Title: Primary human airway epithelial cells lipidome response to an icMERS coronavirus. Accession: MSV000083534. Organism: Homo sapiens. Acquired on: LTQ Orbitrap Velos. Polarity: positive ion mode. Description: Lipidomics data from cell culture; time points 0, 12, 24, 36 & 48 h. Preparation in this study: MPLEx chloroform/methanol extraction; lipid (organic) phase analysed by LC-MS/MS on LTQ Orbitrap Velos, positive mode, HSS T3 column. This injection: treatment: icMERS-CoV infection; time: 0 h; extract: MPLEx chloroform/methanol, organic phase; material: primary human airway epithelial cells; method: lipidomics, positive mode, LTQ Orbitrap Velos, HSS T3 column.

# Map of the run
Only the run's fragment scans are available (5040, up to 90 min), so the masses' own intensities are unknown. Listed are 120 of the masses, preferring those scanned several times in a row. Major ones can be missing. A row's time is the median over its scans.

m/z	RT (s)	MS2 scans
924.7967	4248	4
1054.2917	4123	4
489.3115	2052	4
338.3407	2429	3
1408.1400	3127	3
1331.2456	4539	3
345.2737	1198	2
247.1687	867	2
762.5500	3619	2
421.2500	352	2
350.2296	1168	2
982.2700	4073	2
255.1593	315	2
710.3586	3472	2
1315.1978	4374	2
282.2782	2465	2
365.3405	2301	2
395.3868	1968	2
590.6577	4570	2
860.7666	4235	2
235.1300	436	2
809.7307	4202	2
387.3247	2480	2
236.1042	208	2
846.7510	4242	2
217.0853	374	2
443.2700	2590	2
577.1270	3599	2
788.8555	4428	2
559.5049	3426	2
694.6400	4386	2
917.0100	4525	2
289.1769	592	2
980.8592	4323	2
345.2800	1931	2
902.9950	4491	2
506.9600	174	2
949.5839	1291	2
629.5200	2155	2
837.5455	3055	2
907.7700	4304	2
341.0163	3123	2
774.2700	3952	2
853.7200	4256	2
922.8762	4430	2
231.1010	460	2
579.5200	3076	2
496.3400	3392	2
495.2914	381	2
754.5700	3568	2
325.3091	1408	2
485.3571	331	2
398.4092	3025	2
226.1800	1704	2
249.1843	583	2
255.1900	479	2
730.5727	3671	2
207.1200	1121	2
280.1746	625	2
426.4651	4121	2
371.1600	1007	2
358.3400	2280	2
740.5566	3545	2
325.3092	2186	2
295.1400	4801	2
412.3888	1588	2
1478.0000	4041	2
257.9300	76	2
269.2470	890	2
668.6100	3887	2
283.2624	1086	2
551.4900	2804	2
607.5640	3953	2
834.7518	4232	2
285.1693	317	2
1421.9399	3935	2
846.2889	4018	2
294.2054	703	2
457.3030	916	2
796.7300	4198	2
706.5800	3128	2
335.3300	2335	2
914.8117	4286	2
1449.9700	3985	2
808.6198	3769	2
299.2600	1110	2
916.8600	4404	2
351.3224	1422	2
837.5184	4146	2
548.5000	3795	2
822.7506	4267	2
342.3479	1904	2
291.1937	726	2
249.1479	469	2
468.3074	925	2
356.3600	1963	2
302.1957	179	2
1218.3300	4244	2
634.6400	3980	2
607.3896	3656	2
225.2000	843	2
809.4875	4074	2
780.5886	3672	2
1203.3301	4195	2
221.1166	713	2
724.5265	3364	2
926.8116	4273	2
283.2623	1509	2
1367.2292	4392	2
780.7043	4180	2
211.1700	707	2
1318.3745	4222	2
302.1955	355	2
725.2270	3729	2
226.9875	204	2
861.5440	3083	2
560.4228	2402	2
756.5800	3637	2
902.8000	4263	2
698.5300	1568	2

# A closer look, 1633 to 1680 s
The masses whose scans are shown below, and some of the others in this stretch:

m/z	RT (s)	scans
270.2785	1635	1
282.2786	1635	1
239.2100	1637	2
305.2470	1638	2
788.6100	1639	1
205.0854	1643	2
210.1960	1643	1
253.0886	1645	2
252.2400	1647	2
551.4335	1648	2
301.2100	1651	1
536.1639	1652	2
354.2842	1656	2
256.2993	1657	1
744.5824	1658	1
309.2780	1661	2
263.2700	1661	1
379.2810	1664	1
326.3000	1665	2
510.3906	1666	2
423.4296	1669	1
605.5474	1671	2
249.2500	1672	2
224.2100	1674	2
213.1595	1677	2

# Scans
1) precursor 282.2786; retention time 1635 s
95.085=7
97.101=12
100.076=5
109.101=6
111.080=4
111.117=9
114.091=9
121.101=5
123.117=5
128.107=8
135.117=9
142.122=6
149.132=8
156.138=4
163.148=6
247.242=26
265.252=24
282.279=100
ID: [M+H]+ of FA 18:1 amide, C18H35NO; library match, given at the level the spectrum supports. Compound class: fatty acid amide.
Assigned peaks:
95.085 = C7H11+ (loss of C11H25NO)
97.101 = C7H13+ (loss of C11H23NO)
100.076 = C5H10NO+ (loss of C13H26)
109.101 = C8H13+ (loss of C10H23NO)
111.080 = C7H11O+ (loss of C11H25N)
111.117 = C8H15+ (loss of C10H21NO)
114.091 = C6H12NO+ (loss of C12H24)
121.101 = C9H13+
123.117 = C9H15+ (loss of C9H21NO)
128.107 = C7H14NO+ (loss of C11H22)
135.117 = C10H15+
142.122 = C8H16NO+ (loss of C10H20)
149.132 = C11H17+
156.138 = C9H18NO+ (loss of C9H18)
247.242 = C18H31+ (loss of H2O + NH3)
265.252 = C18H33O+ (loss of NH3)
282.279 = C18H36NO+ (precursor)

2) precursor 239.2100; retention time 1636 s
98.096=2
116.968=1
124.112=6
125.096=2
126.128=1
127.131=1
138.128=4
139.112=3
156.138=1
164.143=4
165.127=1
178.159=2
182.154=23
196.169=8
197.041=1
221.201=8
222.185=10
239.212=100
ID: Composition C14H27N2O+; not identified further. (p = 0.95).
Assigned peaks:
98.096 = C6H12N+ (loss of C8H15NO)
124.112 = C8H14N+ (loss of C6H13NO)
125.096 = C8H13O+ (loss of C6H14N2)
126.128 = C8H16N+ (loss of C6H11NO)
138.128 = C9H16N+ (loss of C5H11NO)
139.112 = C9H15O+ (loss of C5H12N2)
164.143 = C11H18N+ (loss of C3H9NO)
178.159 = C12H20N+ (loss of C2H7NO)
182.154 = C11H20NO+ (loss of C3H7N)
196.169 = C12H22NO+ (loss of C2H5N)
221.201 = C14H25N2+ (loss of H2O)
222.185 = C14H24NO+ (loss of NH3)
239.212 = C14H27N2O+ (precursor)

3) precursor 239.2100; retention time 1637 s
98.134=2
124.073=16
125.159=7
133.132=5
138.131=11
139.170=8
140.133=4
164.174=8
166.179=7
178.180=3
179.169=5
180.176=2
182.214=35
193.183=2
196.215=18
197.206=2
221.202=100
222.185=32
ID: Composition C14H27N2O+; not identified further. A better scan would help confirm this.

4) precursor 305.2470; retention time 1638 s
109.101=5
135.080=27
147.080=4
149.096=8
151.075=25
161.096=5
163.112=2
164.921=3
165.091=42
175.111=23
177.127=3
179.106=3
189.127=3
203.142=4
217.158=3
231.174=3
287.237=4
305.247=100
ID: Composition C20H33O2+; not identified further. (p = 1.00).
Assigned peaks:
109.101 = C8H13+ (loss of C12H20O2)
135.080 = C9H11O+ (loss of C11H22O)
147.080 = C10H11O+ (loss of C10H22O)
149.096 = C10H13O+ (loss of C10H20O)
151.075 = C9H11O2+ (loss of C11H22)
161.096 = C11H13O+ (loss of C9H20O)
163.112 = C11H15O+ (loss of C9H18O)
165.091 = C10H13O2+ (loss of C10H20)
175.111 = C12H15O+ (loss of C8H18O)
177.127 = C12H17O+ (loss of C8H16O)
179.106 = C11H15O2+ (loss of C9H18)
189.127 = C13H17O+ (loss of C7H16O)
203.142 = C14H19O+ (loss of C6H14O)
217.158 = C15H21O+ (loss of C5H12O)
231.174 = C16H23O+ (loss of C4H10O)
287.237 = C20H31O+ (loss of H2O)
305.247 = C20H33O2+ (precursor)

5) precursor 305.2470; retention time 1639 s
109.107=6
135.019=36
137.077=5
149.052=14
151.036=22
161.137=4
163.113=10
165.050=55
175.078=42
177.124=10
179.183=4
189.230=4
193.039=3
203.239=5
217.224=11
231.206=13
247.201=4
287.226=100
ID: Composition C20H33O2+; not identified further. A better scan would help confirm this. Much of the strong signal is not assigned to this ion.

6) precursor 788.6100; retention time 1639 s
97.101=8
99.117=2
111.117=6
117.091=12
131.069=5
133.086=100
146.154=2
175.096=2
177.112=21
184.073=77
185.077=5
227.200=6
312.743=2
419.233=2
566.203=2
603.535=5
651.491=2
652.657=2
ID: [M+H]+ of PC 36:1, C44H86NO8P (rule-based lipid annotation). Only the total of carbons and double bonds is known.
Assigned peaks:
97.101 = C7H13+
111.117 = C8H15+
117.091 = C6H13O2+
131.069 = C6H11O3+
184.073 = C5H15NO4P+
227.200 = C14H27O2+
603.535 = C39H71O4+

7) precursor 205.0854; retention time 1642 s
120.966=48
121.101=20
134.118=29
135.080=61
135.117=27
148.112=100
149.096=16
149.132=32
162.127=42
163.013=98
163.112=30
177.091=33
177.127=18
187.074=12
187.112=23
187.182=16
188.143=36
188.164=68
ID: Tentative composition C12H13O3+. The call may need more than this one scan.

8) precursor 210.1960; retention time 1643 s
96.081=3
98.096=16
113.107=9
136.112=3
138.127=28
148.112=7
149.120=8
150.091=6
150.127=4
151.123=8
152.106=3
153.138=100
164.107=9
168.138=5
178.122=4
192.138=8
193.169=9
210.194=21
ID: C12H24N3+; most likely C12H23N3 as [M+H]+. No structure assigned. (p = 0.85).
Assigned peaks:
98.096 = C6H12N+ (loss of C6H12N2)
113.107 = C6H13N2+ (loss of C6H11N)
138.127 = C9H16N+ (loss of C3H8N2)
150.127 = C10H16N+ (loss of C2H8N2)
151.123 = C9H15N2+ (loss of C3H9N)
153.138 = C9H17N2+ (loss of C3H7N)
193.169 = C12H21N2+ (loss of NH3)
210.194 = C12H24N3+ (precursor)

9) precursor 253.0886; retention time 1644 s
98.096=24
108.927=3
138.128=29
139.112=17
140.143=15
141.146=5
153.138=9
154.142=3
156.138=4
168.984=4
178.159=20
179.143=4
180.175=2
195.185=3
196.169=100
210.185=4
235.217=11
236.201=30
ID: Low-mass fragments fit 139.112 C9H15O+.

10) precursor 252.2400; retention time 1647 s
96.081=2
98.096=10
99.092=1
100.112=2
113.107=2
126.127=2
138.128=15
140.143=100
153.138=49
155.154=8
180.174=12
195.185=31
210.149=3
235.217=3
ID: C15H30N3+; most likely C15H29N3 as [M+H]+. No structure assigned. (p = 0.76).
Assigned peaks:
98.096 = C6H12N+ (loss of C9H18N2)
138.128 = C9H16N+ (loss of C6H14N2)
140.143 = C9H18N+ (loss of C6H12N2)
153.138 = C9H17N2+ (loss of C6H13N)
155.154 = C9H19N2+ (loss of C6H11N)
180.174 = C12H22N+ (loss of C3H8N2)
195.185 = C12H23N2+ (loss of C3H7N)

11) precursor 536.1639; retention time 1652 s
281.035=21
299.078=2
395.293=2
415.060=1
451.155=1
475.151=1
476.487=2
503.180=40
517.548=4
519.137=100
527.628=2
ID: Likely siloxane background ion. A better scan would help confirm this. (p = 0.93)

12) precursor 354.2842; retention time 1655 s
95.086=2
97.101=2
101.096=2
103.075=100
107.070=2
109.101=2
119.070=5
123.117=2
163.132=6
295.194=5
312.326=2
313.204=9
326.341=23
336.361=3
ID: Tentative composition C17H40NO6+. (p = 0.68).
Assigned peaks:
103.075 = C5H11O2+
119.070 = C5H11O3+
163.132 = C8H19O3+ (loss of C9H21NO3)
Possible structures for C17H36O6 [M+NH4]+ (probability):
CCCCOCCOCCOCOCCOCCOCCCC (30%)
something else (70%)

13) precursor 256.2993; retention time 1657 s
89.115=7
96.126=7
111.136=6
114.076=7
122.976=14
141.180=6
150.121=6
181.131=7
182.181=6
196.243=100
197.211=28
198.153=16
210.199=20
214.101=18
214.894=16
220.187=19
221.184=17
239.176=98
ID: Tentative composition C17H38N+. Much of the strong signal is not assigned to this ion.

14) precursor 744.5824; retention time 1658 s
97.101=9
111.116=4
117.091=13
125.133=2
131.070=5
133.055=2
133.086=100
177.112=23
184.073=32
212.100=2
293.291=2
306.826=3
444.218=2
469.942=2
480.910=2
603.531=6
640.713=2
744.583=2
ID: Low-mass fragments fit 133.086 C6H13O3+, 117.091 C6H13O2+, 97.101 C7H13+.

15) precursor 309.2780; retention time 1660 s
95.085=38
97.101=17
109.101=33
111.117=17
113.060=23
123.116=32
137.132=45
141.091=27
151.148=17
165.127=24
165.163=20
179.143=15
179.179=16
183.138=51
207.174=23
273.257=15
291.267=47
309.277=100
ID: Composition C20H37O2+; not identified further. (p = 1.00).
Assigned peaks:
95.085 = C7H11+
97.101 = C7H13+
109.101 = C8H13+
111.117 = C8H15+ (loss of C12H22O2)
113.060 = C6H9O2+ (loss of C14H28)
123.116 = C9H15+ (loss of C11H22O2)
137.132 = C10H17+ (loss of C10H20O2)
141.091 = C8H13O2+ (loss of C12H24)
151.148 = C11H19+ (loss of C9H18O2)
165.127 = C11H17O+ (loss of C9H20O)
165.163 = C12H21+ (loss of C8H16O2)
179.143 = C12H19O+ (loss of C8H18O)
179.179 = C13H23+ (loss of C7H14O2)
183.138 = C11H19O2+ (loss of C9H18)
207.174 = C14H23O+ (loss of C6H14O)
273.257 = C20H33+ (loss of 2 H2O)
291.267 = C20H35O+ (loss of H2O)
309.277 = C20H37O2+ (precursor)

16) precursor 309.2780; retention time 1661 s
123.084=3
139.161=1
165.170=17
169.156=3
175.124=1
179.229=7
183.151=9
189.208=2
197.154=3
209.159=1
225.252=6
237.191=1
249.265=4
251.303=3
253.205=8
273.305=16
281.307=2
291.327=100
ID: Composition C20H37O2+; not identified further. A better scan would help confirm this. Much of the strong signal is not assigned to this ion.

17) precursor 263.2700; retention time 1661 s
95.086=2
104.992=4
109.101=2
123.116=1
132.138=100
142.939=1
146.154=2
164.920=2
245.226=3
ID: Tentative composition C14H35N2O2+. (p = 0.74).
Assigned peaks:
132.138 = C7H18NO+ (loss of C7H17NO)

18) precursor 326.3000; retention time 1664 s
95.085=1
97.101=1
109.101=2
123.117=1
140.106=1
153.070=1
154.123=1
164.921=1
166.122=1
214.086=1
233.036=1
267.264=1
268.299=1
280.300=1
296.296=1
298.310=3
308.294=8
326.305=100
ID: Low-mass fragments fit 123.117 C9H15+, 109.101 C8H13+, 97.101 C7H13+, 95.085 C7H11+.

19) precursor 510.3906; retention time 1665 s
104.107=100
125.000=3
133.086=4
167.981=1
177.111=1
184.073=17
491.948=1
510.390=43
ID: A weak lead: LPC O-18:0, C26H56NO6P, [M+H]+. (p = 0.66).
Assigned peaks:
104.107 = C5H14NO+
184.073 = C5H15NO4P+
510.390 = C26H57NO6P+ (precursor)

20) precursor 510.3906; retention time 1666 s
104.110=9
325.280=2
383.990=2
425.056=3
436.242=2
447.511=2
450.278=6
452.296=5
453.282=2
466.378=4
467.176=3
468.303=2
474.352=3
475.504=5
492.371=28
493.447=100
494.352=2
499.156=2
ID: Tentative composition C26H57NO6P+. Much of the strong signal is not assigned to this ion.

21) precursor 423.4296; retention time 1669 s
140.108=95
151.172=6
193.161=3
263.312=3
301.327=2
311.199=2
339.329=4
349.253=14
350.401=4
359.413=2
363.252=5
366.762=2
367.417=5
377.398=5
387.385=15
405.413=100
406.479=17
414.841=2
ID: Tentative composition C27H55N2O+. A better scan would help confirm this.

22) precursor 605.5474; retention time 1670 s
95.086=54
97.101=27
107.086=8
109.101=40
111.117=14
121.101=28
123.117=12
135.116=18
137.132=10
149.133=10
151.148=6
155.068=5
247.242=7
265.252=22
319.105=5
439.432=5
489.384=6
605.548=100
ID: C39H73O4+; most likely C39H74O5 as [M+H-H2O]+. No structure assigned. (p = 0.91). Likely class: Glycerolipids.
Assigned peaks:
95.086 = C7H11+
97.101 = C7H13+
107.086 = C8H11+
109.101 = C8H13+
111.117 = C8H15+
121.101 = C9H13+
123.117 = C9H15+
135.116 = C10H15+
137.132 = C10H17+
149.133 = C11H17+
151.148 = C11H19+
247.242 = C18H31+
265.252 = C18H33O+
605.548 = C39H73O4+ (precursor)

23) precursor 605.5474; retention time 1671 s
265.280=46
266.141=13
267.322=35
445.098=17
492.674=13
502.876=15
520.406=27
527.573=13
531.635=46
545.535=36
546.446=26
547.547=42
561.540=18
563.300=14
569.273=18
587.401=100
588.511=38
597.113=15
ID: Composition C39H73O4+; not identified further. A better scan would help confirm this. Much of the strong signal is not assigned to this ion.

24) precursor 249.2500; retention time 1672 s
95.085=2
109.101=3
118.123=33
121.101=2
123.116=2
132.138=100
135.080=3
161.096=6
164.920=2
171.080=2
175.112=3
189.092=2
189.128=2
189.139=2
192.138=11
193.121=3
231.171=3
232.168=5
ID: No confident match or formula.

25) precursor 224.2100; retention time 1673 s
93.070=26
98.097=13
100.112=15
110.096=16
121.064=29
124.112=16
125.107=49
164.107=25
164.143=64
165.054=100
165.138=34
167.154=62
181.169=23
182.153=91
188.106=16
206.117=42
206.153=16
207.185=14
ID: Low-mass fragments fit 167.154 C10H19N2+, 165.138 C10H17N2+, 164.143 C11H18N+, 125.107 C7H13N2+, 110.096 C7H12N+, 100.112 C6H14N+, 93.070 C7H9+.

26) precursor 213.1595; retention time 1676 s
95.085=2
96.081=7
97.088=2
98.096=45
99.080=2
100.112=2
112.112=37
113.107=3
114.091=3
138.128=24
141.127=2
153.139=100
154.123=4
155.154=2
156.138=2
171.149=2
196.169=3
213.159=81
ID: C11H21N2O2+; most likely C11H20N2O2 as [M+H]+. No structure assigned. (p = 0.90).
Assigned peaks:
96.081 = C6H10N+ (loss of C5H11NO2)
98.096 = C6H12N+ (loss of C5H9NO2)
112.112 = C7H14N+ (loss of C4H7NO2)
138.128 = C9H16N+ (loss of C2H5NO2)
153.139 = C9H17N2+ (loss of C2H4O2)
213.159 = C11H21N2O2+ (precursor)

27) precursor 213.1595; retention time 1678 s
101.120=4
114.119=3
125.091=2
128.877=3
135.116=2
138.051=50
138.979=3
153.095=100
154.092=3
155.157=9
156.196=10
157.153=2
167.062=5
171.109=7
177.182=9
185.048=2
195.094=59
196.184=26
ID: Composition C11H21N2O2+; not identified further. A better scan would help confirm this. Much of the strong signal is not assigned to this ion.

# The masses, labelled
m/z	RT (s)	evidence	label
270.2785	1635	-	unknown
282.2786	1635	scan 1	putatively FA 18:1 amide, C18H35NO [M+H]+, usually a lab contaminant
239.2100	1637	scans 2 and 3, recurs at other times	C14H27N2O+ (perhaps background, or a peak's tail)
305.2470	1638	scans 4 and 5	C20H33O2+
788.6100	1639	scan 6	PC 36:1, C44H86NO8P [M+H]+
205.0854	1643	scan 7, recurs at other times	tentatively C12H13O3+ (perhaps background, or a peak's tail)
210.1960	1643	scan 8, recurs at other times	probably C12H23N3 [M+H]+ (perhaps background, or a peak's tail)
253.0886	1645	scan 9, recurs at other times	unknown (perhaps background, or a peak's tail)
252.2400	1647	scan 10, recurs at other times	probably C15H29N3 [M+H]+ (perhaps background, or a peak's tail)
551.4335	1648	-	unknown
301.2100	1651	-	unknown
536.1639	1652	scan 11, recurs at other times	probably a siloxane background ion (perhaps background, or a peak's tail)
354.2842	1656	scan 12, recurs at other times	tentatively C17H40NO6+ (perhaps background, or a peak's tail)
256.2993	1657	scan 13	tentatively C17H38N+ (the spectrum may be mixed)
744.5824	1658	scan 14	unknown
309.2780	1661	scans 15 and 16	C20H37O2+
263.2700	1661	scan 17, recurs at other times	tentatively C14H35N2O2+ (perhaps background, or a peak's tail)
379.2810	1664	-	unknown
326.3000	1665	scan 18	unknown
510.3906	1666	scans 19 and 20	tentatively LPC O-18:0, C26H56NO6P [M+H]+
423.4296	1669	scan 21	tentatively C27H55N2O+
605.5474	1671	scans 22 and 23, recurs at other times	probably C39H74O5 [M+H-H2O]+ (perhaps background, or a peak's tail)
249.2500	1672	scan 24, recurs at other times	unknown (perhaps background, or a peak's tail)
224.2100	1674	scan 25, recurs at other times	unknown (perhaps background, or a peak's tail)
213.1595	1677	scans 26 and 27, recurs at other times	probably C11H20N2O2 [M+H]+ (perhaps background, or a peak's tail)